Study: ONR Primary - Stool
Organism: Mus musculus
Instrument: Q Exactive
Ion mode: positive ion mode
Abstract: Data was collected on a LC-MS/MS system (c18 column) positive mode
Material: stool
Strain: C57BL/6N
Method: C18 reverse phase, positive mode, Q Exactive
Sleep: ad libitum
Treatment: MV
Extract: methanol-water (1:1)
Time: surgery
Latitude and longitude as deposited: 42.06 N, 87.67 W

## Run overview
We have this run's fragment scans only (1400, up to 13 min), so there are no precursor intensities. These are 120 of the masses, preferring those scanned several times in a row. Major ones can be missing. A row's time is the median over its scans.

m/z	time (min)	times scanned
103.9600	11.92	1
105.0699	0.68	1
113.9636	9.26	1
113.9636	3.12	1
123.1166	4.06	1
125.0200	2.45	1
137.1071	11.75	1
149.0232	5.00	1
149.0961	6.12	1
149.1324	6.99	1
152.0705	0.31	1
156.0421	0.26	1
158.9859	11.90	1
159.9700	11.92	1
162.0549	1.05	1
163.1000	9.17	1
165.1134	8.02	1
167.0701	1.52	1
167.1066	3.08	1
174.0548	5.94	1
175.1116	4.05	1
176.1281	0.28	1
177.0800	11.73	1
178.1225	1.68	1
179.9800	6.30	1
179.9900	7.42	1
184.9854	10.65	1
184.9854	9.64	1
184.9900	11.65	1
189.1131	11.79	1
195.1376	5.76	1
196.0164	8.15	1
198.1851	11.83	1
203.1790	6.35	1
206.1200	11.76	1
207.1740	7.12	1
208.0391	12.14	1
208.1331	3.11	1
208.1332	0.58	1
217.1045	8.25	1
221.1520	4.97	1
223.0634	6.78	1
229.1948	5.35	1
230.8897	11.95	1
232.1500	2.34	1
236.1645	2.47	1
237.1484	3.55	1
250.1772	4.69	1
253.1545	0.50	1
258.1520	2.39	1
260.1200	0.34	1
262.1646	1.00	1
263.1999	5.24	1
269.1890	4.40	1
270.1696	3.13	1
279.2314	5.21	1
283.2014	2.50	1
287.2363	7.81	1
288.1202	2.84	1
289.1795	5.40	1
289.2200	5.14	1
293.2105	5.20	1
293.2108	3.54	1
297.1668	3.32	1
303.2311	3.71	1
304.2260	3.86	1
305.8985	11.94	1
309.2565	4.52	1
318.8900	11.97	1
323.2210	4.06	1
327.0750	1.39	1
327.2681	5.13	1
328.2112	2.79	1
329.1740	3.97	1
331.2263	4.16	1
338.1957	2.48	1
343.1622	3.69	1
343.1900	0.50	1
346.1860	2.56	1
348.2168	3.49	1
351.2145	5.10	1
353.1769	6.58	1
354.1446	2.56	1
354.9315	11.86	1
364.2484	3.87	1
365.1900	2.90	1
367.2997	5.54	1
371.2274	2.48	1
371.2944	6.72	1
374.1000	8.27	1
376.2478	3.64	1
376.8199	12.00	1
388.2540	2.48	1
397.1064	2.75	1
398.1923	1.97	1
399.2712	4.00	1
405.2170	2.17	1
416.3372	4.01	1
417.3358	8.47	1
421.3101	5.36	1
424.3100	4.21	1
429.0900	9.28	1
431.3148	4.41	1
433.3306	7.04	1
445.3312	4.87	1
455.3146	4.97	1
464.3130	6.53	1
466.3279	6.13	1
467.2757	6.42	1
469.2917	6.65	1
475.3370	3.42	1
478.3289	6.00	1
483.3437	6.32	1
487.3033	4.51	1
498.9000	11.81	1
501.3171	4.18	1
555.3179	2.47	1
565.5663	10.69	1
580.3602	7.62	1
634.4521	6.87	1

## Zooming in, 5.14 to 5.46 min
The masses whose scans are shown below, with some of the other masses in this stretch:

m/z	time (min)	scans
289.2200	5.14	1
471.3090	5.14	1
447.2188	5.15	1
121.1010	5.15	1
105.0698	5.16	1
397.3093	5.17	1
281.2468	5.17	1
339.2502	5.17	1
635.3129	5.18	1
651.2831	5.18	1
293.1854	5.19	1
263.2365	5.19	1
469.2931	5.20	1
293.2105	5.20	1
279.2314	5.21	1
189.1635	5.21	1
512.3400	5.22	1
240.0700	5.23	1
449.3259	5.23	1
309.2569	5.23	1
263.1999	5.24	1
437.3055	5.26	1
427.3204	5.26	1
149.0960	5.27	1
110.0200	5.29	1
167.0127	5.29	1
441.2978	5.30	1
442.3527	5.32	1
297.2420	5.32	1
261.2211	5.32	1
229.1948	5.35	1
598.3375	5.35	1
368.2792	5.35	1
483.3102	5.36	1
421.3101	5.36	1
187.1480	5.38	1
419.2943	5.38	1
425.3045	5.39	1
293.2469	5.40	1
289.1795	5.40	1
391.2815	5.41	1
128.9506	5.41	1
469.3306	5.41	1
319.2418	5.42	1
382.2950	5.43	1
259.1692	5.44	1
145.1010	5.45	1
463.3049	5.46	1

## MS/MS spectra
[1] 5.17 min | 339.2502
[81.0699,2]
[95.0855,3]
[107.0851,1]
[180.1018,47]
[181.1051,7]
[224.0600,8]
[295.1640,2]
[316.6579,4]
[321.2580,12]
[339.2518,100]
Ion formula C18H36NaO4+; adduct and structure open.

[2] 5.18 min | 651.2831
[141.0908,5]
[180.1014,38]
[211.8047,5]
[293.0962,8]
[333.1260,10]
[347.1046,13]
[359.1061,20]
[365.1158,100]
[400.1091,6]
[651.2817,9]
Formula candidates: C40H40N2NaO5+, score 0.23.

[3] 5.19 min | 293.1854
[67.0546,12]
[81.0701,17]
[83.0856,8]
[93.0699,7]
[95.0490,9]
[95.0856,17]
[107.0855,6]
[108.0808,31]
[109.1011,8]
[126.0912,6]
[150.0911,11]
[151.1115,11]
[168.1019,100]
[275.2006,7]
Ion formula C16H25N2O3+; adduct and structure open. A better scan would help confirm this.
Annotated peaks:
- 67.0546 = C5H7+
- 81.0701 = C6H9+
- 83.0856 = C6H11+
- 93.0699 = C7H9+
- 95.0490 = C6H7O+
- 95.0856 = C7H11+
- 107.0855 = C8H11+
- 108.0808 = C7H10N+
- 109.1011 = C8H13+
- 126.0912 = C7H12NO+
- 150.0911 = C9H12NO+
- 151.1115 = C10H15O+
- 168.1019 = C9H14NO2+

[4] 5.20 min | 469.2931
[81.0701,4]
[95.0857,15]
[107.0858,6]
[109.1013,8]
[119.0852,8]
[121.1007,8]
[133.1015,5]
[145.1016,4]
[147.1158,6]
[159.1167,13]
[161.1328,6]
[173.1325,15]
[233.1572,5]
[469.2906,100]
Ion C27H42NaO5+, likely [M+Na]+ of C27H42O5; structure open.
Annotated peaks:
- 81.0701 = C6H9+
- 95.0857 = C7H11+
- 107.0858 = C8H11+
- 109.1013 = C8H13+
- 119.0852 = C9H11+
- 121.1007 = C9H13+
- 133.1015 = C10H13+
- 145.1016 = C11H13+
- 147.1158 = C11H15+
- 159.1167 = C12H15+
- 161.1328 = C12H17+
- 173.1325 = C13H17+
- 469.2906 = precursor

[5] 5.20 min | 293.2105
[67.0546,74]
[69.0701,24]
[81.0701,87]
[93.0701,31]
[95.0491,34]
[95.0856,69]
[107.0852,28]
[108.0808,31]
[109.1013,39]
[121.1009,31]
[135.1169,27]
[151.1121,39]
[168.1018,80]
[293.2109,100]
Ion formula C18H29O3+; adduct and structure open. Class: Fatty Acyls.
Annotated peaks:
- 67.0546 = C5H7+
- 69.0701 = C5H9+
- 81.0701 = C6H9+
- 93.0701 = C7H9+
- 95.0491 = C6H7O+
- 95.0856 = C7H11+
- 107.0852 = C8H11+
- 109.1013 = C8H13+
- 121.1009 = C9H13+
- 135.1169 = C10H15+
- 151.1121 = C10H15O+
- 293.2109 = precursor

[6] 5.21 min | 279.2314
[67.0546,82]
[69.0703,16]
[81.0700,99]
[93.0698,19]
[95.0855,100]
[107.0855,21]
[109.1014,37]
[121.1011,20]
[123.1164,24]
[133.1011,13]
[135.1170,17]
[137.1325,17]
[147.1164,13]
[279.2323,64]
Ion formula C18H31O2+; adduct and structure open. Class: Fatty Acyls.
Annotated peaks:
- 67.0546 = C5H7+
- 69.0703 = C5H9+
- 81.0700 = C6H9+
- 93.0698 = C7H9+
- 95.0855 = C7H11+
- 107.0855 = C8H11+
- 109.1014 = C8H13+
- 121.1011 = C9H13+
- 123.1164 = C9H15+
- 133.1011 = C10H13+
- 135.1170 = C10H15+
- 137.1325 = C10H17+
- 147.1164 = C11H15+
- 279.2323 = precursor

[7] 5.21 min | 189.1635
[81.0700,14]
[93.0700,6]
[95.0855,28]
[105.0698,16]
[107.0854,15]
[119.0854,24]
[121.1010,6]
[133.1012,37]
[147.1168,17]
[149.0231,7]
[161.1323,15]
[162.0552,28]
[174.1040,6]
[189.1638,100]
Ion formula C14H21+; adduct and structure open.
Annotated peaks:
- 81.0700 = C6H9+
- 93.0700 = C7H9+ (C7H12 lost)
- 95.0855 = C7H11+ (C7H10 lost)
- 105.0698 = C8H9+ (C6H12 lost)
- 107.0854 = C8H11+ (C6H10 lost)
- 119.0854 = C9H11+ (C5H10 lost)
- 121.1010 = C9H13+ (C5H8 lost)
- 133.1012 = C10H13+ (C4H8 lost)
- 147.1168 = C11H15+ (C3H6 lost)
- 161.1323 = C12H17+ (C2H4 lost)
- 189.1638 = precursor

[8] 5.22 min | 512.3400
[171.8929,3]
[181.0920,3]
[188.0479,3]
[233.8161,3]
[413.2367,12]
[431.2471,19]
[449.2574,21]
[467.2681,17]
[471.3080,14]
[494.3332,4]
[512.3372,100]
Formula candidates: C28H50NO5S+, score 0.28.

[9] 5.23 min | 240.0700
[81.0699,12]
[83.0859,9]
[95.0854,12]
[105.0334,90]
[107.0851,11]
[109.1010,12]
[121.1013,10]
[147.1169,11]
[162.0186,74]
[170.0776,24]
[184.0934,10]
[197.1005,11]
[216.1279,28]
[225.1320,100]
By mass alone: 121.1013 C9H13+, 109.1010 C8H13+, 107.0851 C8H11+, 95.0854 C7H11+, 83.0859 C6H11+, 81.0699 C6H9+.

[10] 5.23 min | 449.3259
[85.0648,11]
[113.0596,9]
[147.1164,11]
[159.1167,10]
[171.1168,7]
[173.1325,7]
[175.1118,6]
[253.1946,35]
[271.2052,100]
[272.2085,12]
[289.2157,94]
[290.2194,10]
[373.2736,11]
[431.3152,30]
Ion formula C27H45O5+; adduct and structure open. Class: Steroids and steroid derivatives.
Annotated peaks:
- 85.0648 = C5H9O+
- 113.0596 = C6H9O2+
- 147.1164 = C11H15+
- 159.1167 = C12H15+
- 171.1168 = C13H15+
- 173.1325 = C13H17+
- 175.1118 = C12H15O+
- 271.2052 = C19H27O+
- 289.2157 = C19H29O2+
- 373.2736 = C24H37O3+ (C3H8O2 lost)
- 431.3152 = C27H43O4+ (H2O lost)

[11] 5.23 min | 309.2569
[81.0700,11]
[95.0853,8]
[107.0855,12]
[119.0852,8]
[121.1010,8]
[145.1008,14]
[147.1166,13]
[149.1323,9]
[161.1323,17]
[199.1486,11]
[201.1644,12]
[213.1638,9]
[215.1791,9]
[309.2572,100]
Ion formula C23H33+; adduct and structure open. Another ion of the same compound would help confirm this.
Annotated peaks:
- 81.0700 = C6H9+
- 95.0853 = C7H11+
- 107.0855 = C8H11+
- 119.0852 = C9H11+
- 121.1010 = C9H13+
- 145.1008 = C11H13+
- 147.1166 = C11H15+
- 149.1323 = C11H17+
- 161.1323 = C12H17+
- 199.1486 = C15H19+
- 201.1644 = C15H21+
- 213.1638 = C16H21+ (C7H12 lost)
- 215.1791 = C16H23+ (C7H10 lost)
- 309.2572 = precursor

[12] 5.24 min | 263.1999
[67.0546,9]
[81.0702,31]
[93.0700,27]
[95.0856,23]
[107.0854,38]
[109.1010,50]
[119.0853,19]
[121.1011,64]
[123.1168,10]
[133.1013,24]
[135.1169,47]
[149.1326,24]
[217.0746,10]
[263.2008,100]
Ion formula C17H27O2+; adduct and structure open.
Annotated peaks:
- 67.0546 = C5H7+
- 81.0702 = C6H9+
- 93.0700 = C7H9+
- 95.0856 = C7H11+
- 107.0854 = C8H11+
- 109.1010 = C8H13+
- 119.0853 = C9H11+
- 121.1011 = C9H13+
- 123.1168 = C9H15+
- 133.1013 = C10H13+
- 135.1169 = C10H15+
- 149.1326 = C11H17+
- 263.2008 = precursor

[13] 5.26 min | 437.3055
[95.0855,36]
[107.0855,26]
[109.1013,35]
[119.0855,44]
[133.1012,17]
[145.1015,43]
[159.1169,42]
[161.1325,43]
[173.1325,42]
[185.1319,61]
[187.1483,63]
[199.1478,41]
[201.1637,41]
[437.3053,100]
Ion formula C29H41O3+; adduct and structure open.
Annotated peaks:
- 95.0855 = C7H11+
- 107.0855 = C8H11+
- 109.1013 = C8H13+
- 119.0855 = C9H11+
- 133.1012 = C10H13+
- 145.1015 = C11H13+
- 159.1169 = C12H15+
- 161.1325 = C12H17+
- 173.1325 = C13H17+
- 185.1319 = C14H17+
- 187.1483 = C14H19+
- 199.1478 = C15H19+
- 201.1637 = C15H21+
- 437.3053 = precursor

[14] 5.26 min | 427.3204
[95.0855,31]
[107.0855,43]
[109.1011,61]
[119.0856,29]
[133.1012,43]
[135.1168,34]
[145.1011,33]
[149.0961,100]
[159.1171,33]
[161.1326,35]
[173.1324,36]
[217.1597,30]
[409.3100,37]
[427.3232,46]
Ion formula C28H43O3+; adduct and structure open.
Annotated peaks:
- 95.0855 = C7H11+
- 107.0855 = C8H11+
- 109.1011 = C8H13+
- 119.0856 = C9H11+
- 133.1012 = C10H13+
- 135.1168 = C10H15+
- 145.1011 = C11H13+
- 149.0961 = C10H13O+
- 159.1171 = C12H15+
- 161.1326 = C12H17+
- 173.1324 = C13H17+
- 409.3100 = C28H41O2+ (H2O lost)
- 427.3232 = precursor

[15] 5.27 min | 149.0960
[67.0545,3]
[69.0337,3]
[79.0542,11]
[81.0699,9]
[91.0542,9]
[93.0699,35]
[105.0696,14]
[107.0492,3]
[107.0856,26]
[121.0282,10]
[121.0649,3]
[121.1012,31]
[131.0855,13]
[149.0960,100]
Ion formula C10H13O+; adduct and structure open.
Annotated peaks:
- 67.0545 = C5H7+ (C5H6O lost)
- 69.0337 = C4H5O+ (C6H8 lost)
- 79.0542 = C6H7+ (C4H6O lost)
- 81.0699 = C6H9+ (C4H4O lost)
- 91.0542 = C7H7+ (C3H6O lost)
- 93.0699 = C7H9+ (C3H4O lost)
- 105.0696 = C8H9+ (C2H4O lost)
- 107.0492 = C7H7O+ (C3H6 lost)
- 107.0856 = C8H11+ (C2H2O lost)
- 121.0649 = C8H9O+ (C2H4 lost)
- 121.1012 = C9H13+ (CO lost)
- 131.0855 = C10H11+ (H2O lost)
- 149.0960 = precursor

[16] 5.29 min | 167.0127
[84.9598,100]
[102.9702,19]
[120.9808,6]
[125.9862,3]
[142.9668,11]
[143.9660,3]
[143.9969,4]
Likely inorganic or metal-containing ion.

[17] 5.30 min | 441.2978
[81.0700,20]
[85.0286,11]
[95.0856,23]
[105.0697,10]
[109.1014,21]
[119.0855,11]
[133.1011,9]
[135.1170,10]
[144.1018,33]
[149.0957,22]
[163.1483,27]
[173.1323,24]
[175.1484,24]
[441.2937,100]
By mass alone: 173.1323 C13H17+, 163.1483 C12H19+, 144.1018 C7H14NO2+, 135.1170 C10H15+, 133.1011 C10H13+, 119.0855 C9H11+, 109.1014 C8H13+, 105.0697 C8H9+, 95.0856 C7H11+, 85.0286 C4H5O2+, 81.0700 C6H9+.

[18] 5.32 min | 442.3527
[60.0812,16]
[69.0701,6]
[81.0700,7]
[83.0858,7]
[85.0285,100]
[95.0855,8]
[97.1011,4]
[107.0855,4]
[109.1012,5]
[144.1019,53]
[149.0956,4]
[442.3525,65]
acylcarnitine; CAR 18:1;O; C25H47NO5; [M+H]+.
Annotated peaks:
- 60.0812 = C3H10N+
- 69.0701 = C5H9+
- 81.0700 = C6H9+
- 83.0858 = C6H11+
- 85.0285 = C4H5O2+
- 95.0855 = C7H11+
- 97.1011 = C7H13+
- 107.0855 = C8H11+
- 109.1012 = C8H13+
- 144.1019 = C7H14NO2+
- 442.3525 = precursor

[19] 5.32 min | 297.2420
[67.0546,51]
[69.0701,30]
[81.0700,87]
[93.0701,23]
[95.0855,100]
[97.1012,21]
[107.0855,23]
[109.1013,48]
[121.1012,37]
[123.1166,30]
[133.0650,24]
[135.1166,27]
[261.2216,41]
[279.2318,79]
A weak lead: FA 18:1;O2, C18H34O4, [M+H-H2O]+.
Annotated peaks:
- 67.0546 = C5H7+
- 69.0701 = C5H9+
- 81.0700 = C6H9+
- 93.0701 = C7H9+
- 95.0855 = C7H11+
- 97.1012 = C7H13+
- 107.0855 = C8H11+
- 109.1013 = C8H13+
- 121.1012 = C9H13+
- 123.1166 = C9H15+
- 133.0650 = C9H9O+
- 135.1166 = C10H15+
- 261.2216 = C18H29O+ (2 H2O lost)
- 279.2318 = C18H31O2+ (H2O lost)

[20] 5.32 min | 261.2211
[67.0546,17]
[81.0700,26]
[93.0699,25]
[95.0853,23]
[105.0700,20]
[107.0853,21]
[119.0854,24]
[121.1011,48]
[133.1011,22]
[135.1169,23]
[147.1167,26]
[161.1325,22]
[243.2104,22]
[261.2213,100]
Ion formula C18H29O+; adduct and structure open.
Annotated peaks:
- 67.0546 = C5H7+
- 81.0700 = C6H9+
- 93.0699 = C7H9+
- 95.0853 = C7H11+
- 105.0700 = C8H9+
- 107.0853 = C8H11+
- 119.0854 = C9H11+
- 121.1011 = C9H13+
- 133.1011 = C10H13+
- 135.1169 = C10H15+
- 147.1167 = C11H15+
- 161.1325 = C12H17+
- 243.2104 = C18H27+ (H2O lost)
- 261.2213 = precursor

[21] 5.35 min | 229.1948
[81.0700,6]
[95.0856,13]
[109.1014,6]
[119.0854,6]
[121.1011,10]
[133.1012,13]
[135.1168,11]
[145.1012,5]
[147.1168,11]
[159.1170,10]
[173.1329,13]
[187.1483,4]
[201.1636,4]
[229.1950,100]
Ion formula C17H25+; adduct and structure open.
Annotated peaks:
- 81.0700 = C6H9+
- 95.0856 = C7H11+
- 109.1014 = C8H13+
- 119.0854 = C9H11+
- 121.1011 = C9H13+
- 133.1012 = C10H13+ (C7H12 lost)
- 135.1168 = C10H15+ (C7H10 lost)
- 145.1012 = C11H13+ (C6H12 lost)
- 147.1168 = C11H15+ (C6H10 lost)
- 159.1170 = C12H15+ (C5H10 lost)
- 173.1329 = C13H17+ (C4H8 lost)
- 187.1483 = C14H19+ (C3H6 lost)
- 201.1636 = C15H21+ (C2H4 lost)
- 229.1950 = precursor

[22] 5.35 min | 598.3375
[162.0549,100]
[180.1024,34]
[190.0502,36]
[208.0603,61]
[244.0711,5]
Formula candidates: C34H48NO8+, score 0.68. Under C34H48NO8+: fragment formulas: 208.0603 C10H10NO4+, 190.0502 C10H8NO3+, 180.1024 C10H14NO2+, 162.0549 C9H8NO2+.

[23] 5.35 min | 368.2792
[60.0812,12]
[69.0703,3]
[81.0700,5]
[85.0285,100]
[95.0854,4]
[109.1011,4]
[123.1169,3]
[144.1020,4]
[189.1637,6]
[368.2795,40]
Ion formula C21H38NO4+; adduct and structure open. Class: Fatty Acyls.
Annotated peaks:
- 60.0812 = C3H10N+
- 81.0700 = C6H9+
- 85.0285 = C4H5O2+
- 189.1637 = C14H21+
- 368.2795 = precursor

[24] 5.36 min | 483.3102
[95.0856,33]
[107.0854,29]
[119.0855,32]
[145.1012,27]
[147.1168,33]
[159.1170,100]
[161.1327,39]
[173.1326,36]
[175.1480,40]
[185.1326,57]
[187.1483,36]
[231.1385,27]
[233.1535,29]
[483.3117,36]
Level 3: related to the [M+H-H2O]+ ion of Arjungenin, CC1(C)CCC2(C(=O)O)CCC3(C)C(=CCC4C5(C)CC(O)C(O)C(C)(CO)C5CCC43C)C2C1O, with -H4 (-4.0313 Da). That gives C30H43O5+. The scaffold is a hypothesis.
Annotated peaks:
- 95.0856 = C7H11+
- 119.0855 = C9H11+
- 145.1012 = C11H13+
- 147.1168 = C11H15+
- 159.1170 = C12H15+
- 161.1327 = C12H17+
- 173.1326 = C13H17+
- 175.1480 = C13H19+
- 185.1326 = C14H17+
- 187.1483 = C14H19+
- 231.1385 = C15H19O2+
- 483.3117 = precursor

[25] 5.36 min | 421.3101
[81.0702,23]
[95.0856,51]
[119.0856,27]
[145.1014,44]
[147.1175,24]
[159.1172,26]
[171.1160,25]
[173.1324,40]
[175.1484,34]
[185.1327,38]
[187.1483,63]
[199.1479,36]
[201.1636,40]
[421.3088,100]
Ion formula C29H41O2+; adduct and structure open.
Annotated peaks:
- 81.0702 = C6H9+
- 95.0856 = C7H11+
- 119.0856 = C9H11+
- 145.1014 = C11H13+
- 147.1175 = C11H15+
- 159.1172 = C12H15+
- 171.1160 = C13H15+
- 173.1324 = C13H17+
- 175.1484 = C13H19+
- 185.1327 = C14H17+
- 187.1483 = C14H19+
- 199.1479 = C15H19+
- 201.1636 = C15H21+
- 421.3088 = precursor

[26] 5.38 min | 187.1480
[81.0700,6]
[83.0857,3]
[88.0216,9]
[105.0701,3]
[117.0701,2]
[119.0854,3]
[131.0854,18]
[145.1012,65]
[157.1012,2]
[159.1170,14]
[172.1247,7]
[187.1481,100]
Ion formula C14H19+; adduct and structure open.
Annotated peaks:
- 81.0700 = C6H9+
- 83.0857 = C6H11+
- 105.0701 = C8H9+ (C6H10 lost)
- 119.0854 = C9H11+ (C5H8 lost)
- 131.0854 = C10H11+ (C4H8 lost)
- 145.1012 = C11H13+ (C3H6 lost)
- 159.1170 = C12H15+ (C2H4 lost)
- 172.1247 = C13H16+•
- 187.1481 = precursor

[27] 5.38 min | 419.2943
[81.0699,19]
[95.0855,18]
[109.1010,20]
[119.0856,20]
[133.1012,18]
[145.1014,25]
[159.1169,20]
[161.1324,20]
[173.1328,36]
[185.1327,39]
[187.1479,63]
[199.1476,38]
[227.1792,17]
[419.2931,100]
Ion formula C29H39O2+; adduct and structure open.
Annotated peaks:
- 81.0699 = C6H9+
- 95.0855 = C7H11+
- 109.1010 = C8H13+
- 119.0856 = C9H11+
- 133.1012 = C10H13+
- 145.1014 = C11H13+
- 159.1169 = C12H15+
- 161.1324 = C12H17+
- 173.1328 = C13H17+
- 185.1327 = C14H17+
- 187.1479 = C14H19+
- 199.1476 = C15H19+
- 227.1792 = C17H23+
- 419.2931 = precursor

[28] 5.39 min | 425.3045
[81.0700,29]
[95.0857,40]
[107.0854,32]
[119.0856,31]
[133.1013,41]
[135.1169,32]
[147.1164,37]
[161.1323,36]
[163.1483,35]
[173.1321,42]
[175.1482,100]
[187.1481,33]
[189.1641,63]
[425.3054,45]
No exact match. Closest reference: a known compound, CC(=CCCC(C)C1CCC2(C)C3=CCC4C(C)(C)C(=O)CCC4(C)C3CCC12C)C(=O)O ([M+H]+ 455.3520), shifted by -30.0470 (-C2H6). Formula C28H40O3, [M+H]+. The scaffold is a hypothesis.
Annotated peaks:
- 81.0700 = C6H9+
- 95.0857 = C7H11+
- 107.0854 = C8H11+
- 119.0856 = C9H11+
- 133.1013 = C10H13+
- 135.1169 = C10H15+
- 147.1164 = C11H15+
- 161.1323 = C12H17+
- 163.1483 = C12H19+
- 173.1321 = C13H17+
- 175.1482 = C13H19+
- 187.1481 = C14H19+
- 189.1641 = C14H21+
- 425.3054 = precursor

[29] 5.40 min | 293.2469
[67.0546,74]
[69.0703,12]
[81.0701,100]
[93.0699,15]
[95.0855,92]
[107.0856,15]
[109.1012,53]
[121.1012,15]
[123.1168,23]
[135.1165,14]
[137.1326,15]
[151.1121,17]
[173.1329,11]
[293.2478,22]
A weak lead: FA 18:3 methyl ester, C19H32O2, [M+H]+.
Annotated peaks:
- 67.0546 = C5H7+
- 69.0703 = C5H9+
- 81.0701 = C6H9+
- 93.0699 = C7H9+
- 95.0855 = C7H11+
- 107.0856 = C8H11+
- 109.1012 = C8H13+
- 121.1012 = C9H13+
- 123.1168 = C9H15+
- 135.1165 = C10H15+
- 137.1326 = C10H17+
- 151.1121 = C10H15O+
- 293.2478 = precursor

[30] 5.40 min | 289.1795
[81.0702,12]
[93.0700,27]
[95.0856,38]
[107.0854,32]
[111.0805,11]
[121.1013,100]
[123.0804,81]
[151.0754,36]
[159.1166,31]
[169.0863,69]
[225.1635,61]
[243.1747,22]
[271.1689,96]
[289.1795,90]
Ion formula C18H25O3+; adduct and structure open.
Annotated peaks:
- 81.0702 = C6H9+
- 93.0700 = C7H9+
- 95.0856 = C7H11+
- 107.0854 = C8H11+
- 111.0805 = C7H11O+
- 121.1013 = C9H13+
- 123.0804 = C8H11O+
- 151.0754 = C9H11O2+
- 159.1166 = C12H15+
- 169.0863 = C9H13O3+
- 225.1635 = C17H21+ (CH2O2 + H2O lost)
- 243.1747 = C17H23O+ (CH2O2 lost)
- 271.1689 = C18H23O2+ (H2O lost)
- 289.1795 = precursor

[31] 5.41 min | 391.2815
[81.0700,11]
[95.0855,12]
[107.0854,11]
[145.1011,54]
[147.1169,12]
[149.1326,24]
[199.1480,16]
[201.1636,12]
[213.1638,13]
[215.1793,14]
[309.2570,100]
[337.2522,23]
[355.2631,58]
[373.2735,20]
Tentatively 12-Ketolithocholic acid, CC(CCC(=O)O)C1CCC2C3CCC4CC(O)CCC4(C)C3CC(=O)C12C (C24H38O4, [M+H]+). Class: Steroids and steroid derivatives.
Possible structures for C24H38O4 [M+H]+ (probability):
- 12-Ketolithocholic acid, CC(CCC(=O)O)C1CCC2C3CCC4CC(O)CCC4(C)C3CC(=O)C12C: 0.56
- CC(CC(O)C(=O)O)C1CCC2C3CCC4CCCCC4(C)C3CC(=O)C12C: 0.05
- 7beta-Hydroxy-12-oxo-5beta-cholan-24-oic Acid, CC(CCC(=O)O)C1CCC2C3C(O)CC4CCCCC4(C)C3CC(=O)C12C: 0.04
- not listed: 0.35
Annotated peaks:
- 81.0700 = C6H9+
- 95.0855 = C7H11+
- 107.0854 = C8H11+
- 145.1011 = C11H13+
- 147.1169 = C11H15+
- 149.1326 = C11H17+
- 199.1480 = C15H19+
- 201.1636 = C15H21+
- 213.1638 = C16H21+
- 215.1793 = C16H23+
- 309.2570 = C23H33+
- 337.2522 = C24H33O+ (3 H2O lost)
- 355.2631 = C24H35O2+ (2 H2O lost)
- 373.2735 = C24H37O3+ (H2O lost)

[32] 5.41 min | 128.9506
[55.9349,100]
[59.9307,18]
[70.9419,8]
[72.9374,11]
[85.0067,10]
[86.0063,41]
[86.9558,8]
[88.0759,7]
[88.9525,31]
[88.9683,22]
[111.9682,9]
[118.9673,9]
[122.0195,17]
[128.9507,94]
Likely inorganic or metal-containing ion.

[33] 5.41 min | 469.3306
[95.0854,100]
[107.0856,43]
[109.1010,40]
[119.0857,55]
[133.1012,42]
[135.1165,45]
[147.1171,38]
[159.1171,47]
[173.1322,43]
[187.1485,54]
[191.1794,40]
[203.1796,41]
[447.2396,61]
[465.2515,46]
Ion formula C30H45O4+; adduct and structure open. Class: Prenol lipids.
Annotated peaks:
- 95.0854 = C7H11+
- 107.0856 = C8H11+
- 109.1010 = C8H13+
- 119.0857 = C9H11+
- 133.1012 = C10H13+
- 135.1165 = C10H15+
- 147.1171 = C11H15+
- 159.1171 = C12H15+
- 173.1322 = C13H17+
- 187.1485 = C14H19+
- 191.1794 = C14H23+
- 203.1796 = C15H23+

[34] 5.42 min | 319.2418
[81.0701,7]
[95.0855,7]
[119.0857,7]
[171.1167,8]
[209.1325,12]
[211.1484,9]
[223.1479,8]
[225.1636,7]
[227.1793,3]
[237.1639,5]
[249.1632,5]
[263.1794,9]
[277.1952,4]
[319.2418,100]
Ion formula C24H31+; adduct and structure open.
Annotated peaks:
- 81.0701 = C6H9+
- 95.0855 = C7H11+
- 119.0857 = C9H11+
- 171.1167 = C13H15+
- 209.1325 = C16H17+
- 211.1484 = C16H19+
- 223.1479 = C17H19+ (C7H12 lost)
- 225.1636 = C17H21+ (C7H10 lost)
- 227.1793 = C17H23+ (C7H8 lost)
- 237.1639 = C18H21+ (C6H10 lost)
- 249.1632 = C19H21+ (C5H10 lost)
- 263.1794 = C20H23+ (C4H8 lost)
- 277.1952 = C21H25+ (C3H6 lost)
- 319.2418 = precursor

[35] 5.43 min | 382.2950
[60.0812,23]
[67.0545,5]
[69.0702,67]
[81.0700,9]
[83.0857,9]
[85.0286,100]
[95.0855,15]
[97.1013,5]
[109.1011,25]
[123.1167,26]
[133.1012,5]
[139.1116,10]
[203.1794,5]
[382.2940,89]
Ion formula C22H40NO4+; adduct and structure open.
Annotated peaks:
- 60.0812 = C3H10N+
- 67.0545 = C5H7+
- 69.0702 = C5H9+
- 81.0700 = C6H9+
- 83.0857 = C6H11+
- 85.0286 = C4H5O2+
- 95.0855 = C7H11+
- 97.1013 = C7H13+
- 109.1011 = C8H13+
- 123.1167 = C9H15+
- 133.1012 = C10H13+
- 139.1116 = C9H15O+
- 203.1794 = C15H23+
- 382.2940 = precursor

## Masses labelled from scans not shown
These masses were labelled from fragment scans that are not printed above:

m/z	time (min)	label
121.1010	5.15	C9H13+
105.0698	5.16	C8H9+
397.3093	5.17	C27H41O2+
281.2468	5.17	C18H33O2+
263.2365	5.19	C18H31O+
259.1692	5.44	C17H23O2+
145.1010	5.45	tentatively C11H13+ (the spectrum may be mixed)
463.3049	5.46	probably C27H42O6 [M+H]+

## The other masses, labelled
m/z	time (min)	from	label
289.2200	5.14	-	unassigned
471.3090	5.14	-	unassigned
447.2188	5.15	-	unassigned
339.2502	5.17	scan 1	probably C18H36NaO4+
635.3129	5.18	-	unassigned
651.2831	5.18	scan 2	unassigned
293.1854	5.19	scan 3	probably C16H25N2O3+
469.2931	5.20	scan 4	probably C27H42O5 [M+Na]+
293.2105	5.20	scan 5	C18H29O3+
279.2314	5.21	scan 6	C18H31O2+
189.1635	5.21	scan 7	C14H21+
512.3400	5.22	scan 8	unassigned
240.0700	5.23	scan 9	unassigned
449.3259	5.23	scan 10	C27H45O5+
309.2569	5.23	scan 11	probably C23H33+
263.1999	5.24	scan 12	C17H27O2+
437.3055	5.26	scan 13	C29H41O3+
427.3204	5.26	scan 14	C28H43O3+
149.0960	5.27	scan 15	C10H13O+
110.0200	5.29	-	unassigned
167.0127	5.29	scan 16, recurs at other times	probably an inorganic or metal-containing ion (perhaps background, or a peak's tail)
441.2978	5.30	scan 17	unassigned
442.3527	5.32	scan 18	CAR 18:1;O, C25H47NO5 [M+H]+
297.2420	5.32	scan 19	tentatively FA 18:1;O2, C18H34O4 [M+H-H2O]+
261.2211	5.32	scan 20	C18H29O+
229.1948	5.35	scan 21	C17H25+
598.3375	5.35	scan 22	unassigned
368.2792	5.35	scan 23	C21H38NO4+
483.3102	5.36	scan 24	C30H43O5+
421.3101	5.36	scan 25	C29H41O2+
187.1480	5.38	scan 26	C14H19+
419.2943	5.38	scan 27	C29H39O2+
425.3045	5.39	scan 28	probably C28H40O3 [M+H]+
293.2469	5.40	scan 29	tentatively FA 18:3 methyl ester, C19H32O2 [M+H]+
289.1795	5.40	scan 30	C18H25O3+
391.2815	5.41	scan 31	tentatively 12-Ketolithocholic acid, C24H38O4 [M+H]+
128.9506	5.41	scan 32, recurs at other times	probably an inorganic or metal-containing ion (perhaps background, or a peak's tail)
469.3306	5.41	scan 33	C30H45O4+
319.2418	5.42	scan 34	C24H31+
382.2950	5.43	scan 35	C22H40NO4+